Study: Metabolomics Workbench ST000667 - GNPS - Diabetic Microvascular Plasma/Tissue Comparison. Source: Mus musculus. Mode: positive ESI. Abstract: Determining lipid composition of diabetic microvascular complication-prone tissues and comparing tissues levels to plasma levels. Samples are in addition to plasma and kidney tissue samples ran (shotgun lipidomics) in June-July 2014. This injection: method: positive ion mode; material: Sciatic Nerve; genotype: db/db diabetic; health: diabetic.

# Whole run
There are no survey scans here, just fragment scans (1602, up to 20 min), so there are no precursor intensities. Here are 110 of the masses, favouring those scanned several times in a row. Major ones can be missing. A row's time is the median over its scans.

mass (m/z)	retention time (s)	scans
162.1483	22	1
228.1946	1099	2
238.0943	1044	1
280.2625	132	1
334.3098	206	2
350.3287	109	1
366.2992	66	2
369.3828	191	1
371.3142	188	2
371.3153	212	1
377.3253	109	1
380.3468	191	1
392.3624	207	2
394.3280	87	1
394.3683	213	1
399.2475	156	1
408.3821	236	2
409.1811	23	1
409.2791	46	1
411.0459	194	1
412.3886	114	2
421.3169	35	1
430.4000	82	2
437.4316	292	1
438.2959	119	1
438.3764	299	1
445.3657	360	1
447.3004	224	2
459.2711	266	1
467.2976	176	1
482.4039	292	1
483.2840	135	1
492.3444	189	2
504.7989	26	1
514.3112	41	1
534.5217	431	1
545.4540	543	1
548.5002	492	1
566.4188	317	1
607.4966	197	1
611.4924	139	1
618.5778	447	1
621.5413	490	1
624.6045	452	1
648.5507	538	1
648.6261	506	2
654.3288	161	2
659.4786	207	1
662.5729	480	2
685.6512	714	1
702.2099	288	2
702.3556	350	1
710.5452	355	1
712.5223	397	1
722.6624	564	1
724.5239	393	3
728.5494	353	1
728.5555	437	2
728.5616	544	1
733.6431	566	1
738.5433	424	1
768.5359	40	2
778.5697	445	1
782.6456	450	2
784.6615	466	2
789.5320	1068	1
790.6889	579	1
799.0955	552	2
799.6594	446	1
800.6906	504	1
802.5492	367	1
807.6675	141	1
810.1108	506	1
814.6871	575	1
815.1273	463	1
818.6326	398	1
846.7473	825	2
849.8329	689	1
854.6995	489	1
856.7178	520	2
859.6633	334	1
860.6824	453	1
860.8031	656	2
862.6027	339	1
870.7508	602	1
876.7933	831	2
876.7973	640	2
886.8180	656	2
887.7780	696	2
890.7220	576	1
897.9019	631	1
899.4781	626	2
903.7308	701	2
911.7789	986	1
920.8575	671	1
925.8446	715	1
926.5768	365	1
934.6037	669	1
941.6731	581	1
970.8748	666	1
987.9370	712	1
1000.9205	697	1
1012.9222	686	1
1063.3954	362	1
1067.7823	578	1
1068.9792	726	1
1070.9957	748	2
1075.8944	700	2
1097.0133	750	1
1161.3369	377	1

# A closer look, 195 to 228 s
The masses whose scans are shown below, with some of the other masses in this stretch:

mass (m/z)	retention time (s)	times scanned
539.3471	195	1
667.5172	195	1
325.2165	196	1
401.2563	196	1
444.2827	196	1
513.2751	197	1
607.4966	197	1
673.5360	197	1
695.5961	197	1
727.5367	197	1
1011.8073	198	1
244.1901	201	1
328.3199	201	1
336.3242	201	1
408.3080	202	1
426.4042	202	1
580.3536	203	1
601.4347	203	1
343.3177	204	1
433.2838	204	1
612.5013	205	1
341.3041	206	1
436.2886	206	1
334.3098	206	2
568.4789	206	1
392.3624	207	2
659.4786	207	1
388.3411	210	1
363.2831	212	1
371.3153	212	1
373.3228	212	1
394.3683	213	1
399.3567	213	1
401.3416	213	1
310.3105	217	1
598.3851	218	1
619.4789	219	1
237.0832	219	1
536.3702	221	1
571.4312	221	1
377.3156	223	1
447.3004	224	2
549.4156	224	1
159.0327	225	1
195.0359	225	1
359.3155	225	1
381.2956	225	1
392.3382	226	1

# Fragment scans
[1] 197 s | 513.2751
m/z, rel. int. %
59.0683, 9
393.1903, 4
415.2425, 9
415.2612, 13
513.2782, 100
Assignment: Ion formula probably C32H42KO3+. This ion alone may not settle the call.

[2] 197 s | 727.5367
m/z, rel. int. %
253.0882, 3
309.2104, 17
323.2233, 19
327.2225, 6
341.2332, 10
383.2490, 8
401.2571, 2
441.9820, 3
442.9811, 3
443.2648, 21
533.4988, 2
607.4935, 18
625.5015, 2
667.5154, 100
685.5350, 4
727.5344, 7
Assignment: Formula candidates: C40H76N2O7P+ 0.15. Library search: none.

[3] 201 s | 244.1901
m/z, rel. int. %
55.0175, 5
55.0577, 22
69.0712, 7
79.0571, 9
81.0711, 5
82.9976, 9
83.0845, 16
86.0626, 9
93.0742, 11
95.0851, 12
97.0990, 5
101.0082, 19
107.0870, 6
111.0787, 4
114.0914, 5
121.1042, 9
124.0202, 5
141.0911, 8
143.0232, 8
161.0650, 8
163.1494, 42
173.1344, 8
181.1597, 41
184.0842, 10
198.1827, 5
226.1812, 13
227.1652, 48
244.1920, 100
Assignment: Composition C13H26NO3+; not identified further. A better scan would help confirm this.
Annotated peaks: 55.0175 = C3H3O+ loss of C10H23NO2; 95.0851 = C7H11+ loss of C6H15NO3; 114.0914 = C6H12NO+ loss of C7H14O2; 141.0911 = C8H13O2+ loss of C5H13NO; 163.1494 = C12H19+; 181.1597 = C12H21O+ loss of CH5NO2; 226.1812 = C13H24NO2+ loss of H2O; 227.1652 = C13H23O3+ loss of NH3; 244.1920 = precursor

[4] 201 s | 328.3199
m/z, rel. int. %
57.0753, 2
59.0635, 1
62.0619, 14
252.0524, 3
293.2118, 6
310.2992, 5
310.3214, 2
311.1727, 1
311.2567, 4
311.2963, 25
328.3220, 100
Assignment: Composition C20H42NO2+; not identified further.

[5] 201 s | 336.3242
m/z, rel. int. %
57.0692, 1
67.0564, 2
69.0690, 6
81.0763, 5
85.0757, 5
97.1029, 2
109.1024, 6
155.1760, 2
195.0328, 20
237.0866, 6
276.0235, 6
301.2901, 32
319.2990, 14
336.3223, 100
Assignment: Mass differences fit NH3 to 319.2990, H2O + NH3 to 301.2901. By mass alone: 109.1024 C8H13+, 85.0757 C4H9N2+, 69.0690 C5H9+. No confident formula. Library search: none.

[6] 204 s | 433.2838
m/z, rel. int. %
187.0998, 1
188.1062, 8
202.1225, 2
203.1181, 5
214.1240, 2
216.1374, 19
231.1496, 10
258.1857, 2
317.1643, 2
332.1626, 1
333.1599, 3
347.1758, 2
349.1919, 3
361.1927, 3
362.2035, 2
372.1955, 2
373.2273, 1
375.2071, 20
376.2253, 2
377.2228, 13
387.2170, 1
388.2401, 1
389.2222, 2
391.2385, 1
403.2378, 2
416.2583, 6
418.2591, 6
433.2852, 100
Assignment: Likely CCOc1ccc2c(c1)C(C)=CC(C)(C)N2c1cc(OCC)cc2c1NC(C)(C)C=C2C (C28H36N2O2, [M+H]+). Class: Quinolines and derivatives.
Annotated peaks: 188.1062 = C12H14NO+; 202.1225 = C13H16NO+; 203.1181 = C12H15N2O+; 214.1240 = C14H16NO+; 216.1374 = C14H18NO+; 231.1496 = C14H19N2O+; 258.1857 = C17H24NO+ loss of C11H13NO; 317.1643 = C21H21N2O+ loss of C7H16O; 332.1626 = C22H22NO2+ loss of C6H15N; 333.1599 = C21H21N2O2+ loss of C7H16; 347.1758 = C22H23N2O2+ loss of C6H14; 349.1919 = C22H25N2O2+ loss of C6H12; 361.1927 = C23H25N2O2+ loss of C5H12; 373.2273 = C25H29N2O+ loss of C3H8O; 375.2071 = C24H27N2O2+ loss of C4H10; 376.2253 = C25H30NO2+ loss of C3H7N; 377.2228 = C24H29N2O2+ loss of C4H8; 389.2222 = C25H29N2O2+ loss of C3H8; 391.2385 = C25H31N2O2+ loss of C3H6; 403.2378 = C26H31N2O2+ loss of C2H6; 416.2583 = C28H34NO2+ loss of NH3; 418.2591 = C27H34N2O2+•; 433.2852 = precursor
Structure candidates for C28H36N2O2 [M+H]+, most likely first: CCOc1ccc2c(c1)C(C)=CC(C)(C)N2c1cc(OCC)cc2c1NC(C)(C)C=C2C: 0.71; other: 0.29

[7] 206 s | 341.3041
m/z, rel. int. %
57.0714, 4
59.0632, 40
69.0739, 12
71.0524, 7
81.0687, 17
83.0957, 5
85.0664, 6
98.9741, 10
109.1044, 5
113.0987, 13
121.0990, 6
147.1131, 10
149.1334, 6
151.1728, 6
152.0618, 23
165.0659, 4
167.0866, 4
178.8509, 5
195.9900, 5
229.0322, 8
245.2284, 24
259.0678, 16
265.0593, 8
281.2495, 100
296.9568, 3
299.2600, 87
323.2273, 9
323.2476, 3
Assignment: Mass differences fit C3H6 to 299.2600. No confident formula. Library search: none.

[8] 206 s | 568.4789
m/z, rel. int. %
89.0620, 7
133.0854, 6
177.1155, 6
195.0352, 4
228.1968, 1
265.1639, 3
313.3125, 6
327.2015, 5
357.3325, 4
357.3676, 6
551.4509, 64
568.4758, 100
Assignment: Tentatively CCCCCCCCCCCCCCCCOCCOCCOCCOCCOCCOCCOCCO or a related isomer (C30H62O8, [M+NH4]+). Class: Organooxygen compounds.
Annotated peaks: 265.1639 = C12H25O6+; 327.2015 = C14H31O8+; 551.4509 = C30H63O8+ loss of NH3; 568.4758 = precursor

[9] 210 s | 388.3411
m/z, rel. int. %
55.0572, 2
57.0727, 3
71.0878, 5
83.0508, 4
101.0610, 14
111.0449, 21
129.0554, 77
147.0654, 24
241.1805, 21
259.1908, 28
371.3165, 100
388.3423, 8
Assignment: Composition C22H46NO4+; not identified further. Class: Fatty Acyls.
Annotated peaks: 111.0449 = C6H7O2+; 129.0554 = C6H9O3+; 147.0654 = C6H11O4+; 259.1908 = C14H27O4+ loss of C8H19N; 371.3165 = C22H43O4+ loss of NH3; 388.3423 = precursor

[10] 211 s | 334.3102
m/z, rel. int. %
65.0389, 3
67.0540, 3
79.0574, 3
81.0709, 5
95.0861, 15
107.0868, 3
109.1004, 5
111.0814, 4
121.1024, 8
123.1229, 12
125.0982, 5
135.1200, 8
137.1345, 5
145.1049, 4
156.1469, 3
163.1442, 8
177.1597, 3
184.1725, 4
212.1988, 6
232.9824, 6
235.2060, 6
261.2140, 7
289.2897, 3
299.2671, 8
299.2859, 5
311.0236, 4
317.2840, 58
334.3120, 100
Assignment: Ion formula probably C22H40NO+. A better scan would help confirm this.
Annotated peaks: 65.0389 = C5H5+; 67.0540 = C5H7+; 81.0709 = C6H9+; 95.0861 = C7H11+; 107.0868 = C8H11+; 109.1004 = C8H13+; 111.0814 = C7H11O+; 235.2060 = C16H27O+ loss of C6H13N; 289.2897 = C21H37+ loss of CH3NO; 317.2840 = C22H37O+ loss of NH3; 334.3120 = precursor

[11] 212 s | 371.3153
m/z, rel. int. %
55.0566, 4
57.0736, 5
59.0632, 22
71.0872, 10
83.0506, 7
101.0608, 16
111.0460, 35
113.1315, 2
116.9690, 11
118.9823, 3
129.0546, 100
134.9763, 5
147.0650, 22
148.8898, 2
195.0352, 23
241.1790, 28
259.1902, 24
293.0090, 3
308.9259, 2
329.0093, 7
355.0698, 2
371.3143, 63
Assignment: Tentatively Di(2-ethylhexyl) adipate, CCCCC(CC)COC(=O)CCCCC(=O)OCC(CC)CCCC (C22H42O4, [M+H]+). Class: Fatty Acyls. A better scan would help confirm this.
Annotated peaks: 101.0608 = C5H9O2+; 129.0546 = C6H9O3+; 147.0650 = C6H11O4+; 241.1790 = C14H25O3+ loss of C8H18O; 259.1902 = C14H27O4+ loss of C8H16; 371.3143 = precursor
Structure candidates for C22H42O4 [M+H]+, most likely first: Di(2-ethylhexyl) adipate, CCCCC(CC)COC(=O)CCCCC(=O)OCC(CC)CCCC: 0.68; Dioctyl adipate, CCCCCCCCOC(=O)CCCCC(=O)OCCCCCCCC: 0.04; other: 0.28

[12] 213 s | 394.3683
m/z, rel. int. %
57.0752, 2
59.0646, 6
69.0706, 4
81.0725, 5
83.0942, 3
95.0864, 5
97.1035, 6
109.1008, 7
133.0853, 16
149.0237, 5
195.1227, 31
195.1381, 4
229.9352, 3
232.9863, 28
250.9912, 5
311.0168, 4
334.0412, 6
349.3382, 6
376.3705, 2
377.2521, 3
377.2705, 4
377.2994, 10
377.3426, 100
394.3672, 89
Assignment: Ion formula probably C25H48NO2+.
Annotated peaks: 69.0706 = C5H9+; 95.0864 = C7H11+; 109.1008 = C8H13+; 195.1381 = C12H19O2+ loss of C13H29N; 377.3426 = C25H45O2+ loss of NH3; 394.3672 = precursor

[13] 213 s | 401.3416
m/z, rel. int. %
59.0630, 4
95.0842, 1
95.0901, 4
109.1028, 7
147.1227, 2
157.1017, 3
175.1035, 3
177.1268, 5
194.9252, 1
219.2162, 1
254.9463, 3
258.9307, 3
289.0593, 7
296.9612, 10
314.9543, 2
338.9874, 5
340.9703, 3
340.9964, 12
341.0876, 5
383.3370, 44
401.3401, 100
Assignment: Ion formula probably C27H45O2+. A better scan would help confirm this.

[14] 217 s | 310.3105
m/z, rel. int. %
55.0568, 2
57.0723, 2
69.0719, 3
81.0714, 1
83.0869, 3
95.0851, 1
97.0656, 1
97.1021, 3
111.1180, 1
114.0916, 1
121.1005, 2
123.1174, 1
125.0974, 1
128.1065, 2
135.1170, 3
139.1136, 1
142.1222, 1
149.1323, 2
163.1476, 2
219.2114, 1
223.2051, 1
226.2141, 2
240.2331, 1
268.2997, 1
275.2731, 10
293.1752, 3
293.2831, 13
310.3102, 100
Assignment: Tentatively the lipid FA 20:1 amide (C20H39NO, [M+H]+).
Annotated peaks: 95.0851 = C7H11+; 97.0656 = C6H9O+; 97.1021 = C7H13+; 111.1180 = C8H15+ loss of C12H25NO; 114.0916 = C6H12NO+ loss of C14H28; 121.1005 = C9H13+; 123.1174 = C9H15+ loss of C11H25NO; 128.1065 = C7H14NO+ loss of C13H26; 135.1170 = C10H15+; 142.1222 = C8H16NO+ loss of C12H24; 149.1323 = C11H17+; 163.1476 = C12H19+; 223.2051 = C15H27O+ loss of C5H13N; 240.2331 = C15H30NO+ loss of C5H10; 268.2997 = C18H38N+ loss of C2H2O; 275.2731 = C20H35+ loss of H2O + NH3; 293.2831 = C20H37O+ loss of NH3; 310.3102 = precursor

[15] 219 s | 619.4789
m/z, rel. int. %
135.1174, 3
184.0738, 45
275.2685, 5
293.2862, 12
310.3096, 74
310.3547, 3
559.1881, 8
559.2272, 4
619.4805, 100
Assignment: sphingomyelin; SM 28:1;O2; C33H67N2O6P; [M+H]+.
Annotated peaks: 184.0738 = C5H15NO4P+; 275.2685 = C15H35N2O2+; 293.2862 = C20H37O+; 310.3096 = C20H40NO+; 619.4805 = precursor

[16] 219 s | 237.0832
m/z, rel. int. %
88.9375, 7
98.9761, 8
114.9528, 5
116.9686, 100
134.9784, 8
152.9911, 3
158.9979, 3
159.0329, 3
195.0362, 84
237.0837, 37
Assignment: Likely inorganic or metal-containing ion.

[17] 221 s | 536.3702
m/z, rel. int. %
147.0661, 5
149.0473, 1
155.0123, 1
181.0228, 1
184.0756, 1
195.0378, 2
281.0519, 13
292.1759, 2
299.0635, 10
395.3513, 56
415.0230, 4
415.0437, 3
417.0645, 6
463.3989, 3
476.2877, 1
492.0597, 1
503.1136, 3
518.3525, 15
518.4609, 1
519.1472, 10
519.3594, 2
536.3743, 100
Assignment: Level 3: LPE 22:1 | C27H54NO7P | [M+H]+.
Annotated peaks: 147.0661 = C6H11O4+; 395.3513 = C25H47O3+ loss of C2H8NO4P; 536.3743 = precursor

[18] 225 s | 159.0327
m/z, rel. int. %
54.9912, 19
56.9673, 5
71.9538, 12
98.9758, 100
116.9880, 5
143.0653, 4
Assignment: Likely inorganic or metal-containing ion.

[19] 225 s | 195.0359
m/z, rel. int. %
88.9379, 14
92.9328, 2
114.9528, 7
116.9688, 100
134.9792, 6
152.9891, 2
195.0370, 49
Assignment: Likely inorganic or metal-containing ion.

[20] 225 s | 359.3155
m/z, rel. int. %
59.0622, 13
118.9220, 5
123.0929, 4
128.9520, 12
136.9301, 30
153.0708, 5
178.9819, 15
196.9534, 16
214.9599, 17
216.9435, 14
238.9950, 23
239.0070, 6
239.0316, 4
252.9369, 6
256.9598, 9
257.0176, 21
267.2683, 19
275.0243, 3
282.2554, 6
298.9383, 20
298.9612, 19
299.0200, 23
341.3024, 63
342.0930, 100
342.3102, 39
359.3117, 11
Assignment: Ion formula probably C21H43O4+. Much of the strong signal is not assigned to this ion.

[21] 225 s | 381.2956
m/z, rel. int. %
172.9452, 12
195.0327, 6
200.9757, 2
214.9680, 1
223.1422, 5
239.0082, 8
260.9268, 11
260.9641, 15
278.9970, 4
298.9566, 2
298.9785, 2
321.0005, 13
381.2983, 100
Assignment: Composition C21H42NaO4+; not identified further. This ion alone may not settle the call.

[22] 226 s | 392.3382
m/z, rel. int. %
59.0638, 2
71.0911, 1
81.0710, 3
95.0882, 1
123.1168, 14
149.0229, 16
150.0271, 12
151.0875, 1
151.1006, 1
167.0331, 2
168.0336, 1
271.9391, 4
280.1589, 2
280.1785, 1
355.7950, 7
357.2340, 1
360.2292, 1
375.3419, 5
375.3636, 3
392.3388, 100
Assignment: By mass alone: 123.1168 C9H15+, 81.0710 C6H9+. No confident formula. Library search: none.

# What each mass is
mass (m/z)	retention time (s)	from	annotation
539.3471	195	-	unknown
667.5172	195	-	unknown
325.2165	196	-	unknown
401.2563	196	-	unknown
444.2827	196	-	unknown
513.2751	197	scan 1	tentatively C32H42KO3+
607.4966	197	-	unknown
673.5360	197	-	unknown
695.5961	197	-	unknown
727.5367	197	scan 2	unknown
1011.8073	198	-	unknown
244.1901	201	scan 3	probably C13H26NO3+
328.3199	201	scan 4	probably C20H42NO2+
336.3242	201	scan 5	unknown
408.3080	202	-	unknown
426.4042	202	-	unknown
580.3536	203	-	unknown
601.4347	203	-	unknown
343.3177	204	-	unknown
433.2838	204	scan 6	likely CCOc1ccc2c(c1)C(C)=CC(C)(C)N2c1cc(OCC)cc2c1NC(C)(C)C=C2C, C28H36N2O2 [M+H]+, usually a lab contaminant
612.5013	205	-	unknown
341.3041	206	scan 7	unknown
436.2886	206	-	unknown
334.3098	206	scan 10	tentatively C22H40NO+
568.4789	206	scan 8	tentatively CCCCCCCCCCCCCCCCOCCOCCOCCOCCOCCOCCOCCO or an isomer, C30H62O8 [M+NH4]+, usually a lab contaminant
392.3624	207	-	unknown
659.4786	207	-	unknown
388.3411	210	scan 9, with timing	probably [M+NH4]+ of the molecule that gives 371.3153 (tentatively Di(2-ethylhexyl) adipate), usually a lab contaminant
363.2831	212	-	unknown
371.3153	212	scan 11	tentatively Di(2-ethylhexyl) adipate, C22H42O4 [M+H]+, usually a lab contaminant
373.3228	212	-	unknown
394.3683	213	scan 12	tentatively C25H48NO2+
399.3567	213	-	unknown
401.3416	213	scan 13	tentatively C27H45O2+
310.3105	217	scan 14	tentatively FA 20:1 amide, C20H39NO [M+H]+
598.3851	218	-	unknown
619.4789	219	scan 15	SM 28:1;O2, C33H67N2O6P [M+H]+
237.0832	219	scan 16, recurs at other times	probably an inorganic or metal-containing ion (perhaps background, or a peak's tail)
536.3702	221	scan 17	LPE 22:1, C27H54NO7P [M+H]+
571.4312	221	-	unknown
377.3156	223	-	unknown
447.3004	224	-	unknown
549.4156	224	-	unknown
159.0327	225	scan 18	probably an inorganic or metal-containing ion
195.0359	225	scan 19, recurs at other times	probably an inorganic or metal-containing ion (perhaps background, or a peak's tail)
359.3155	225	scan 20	tentatively C21H43O4+ (the spectrum may be mixed)
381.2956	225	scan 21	probably C21H42NaO4+
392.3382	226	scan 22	unknown

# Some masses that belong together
- At 212 s, 2 masses probably come from one molecule, tentatively Di(2-ethylhexyl) adipate (C22H42O4), usually a lab contaminant: 371.3153 [M+H]+ and 388.3411 [M+NH4]+.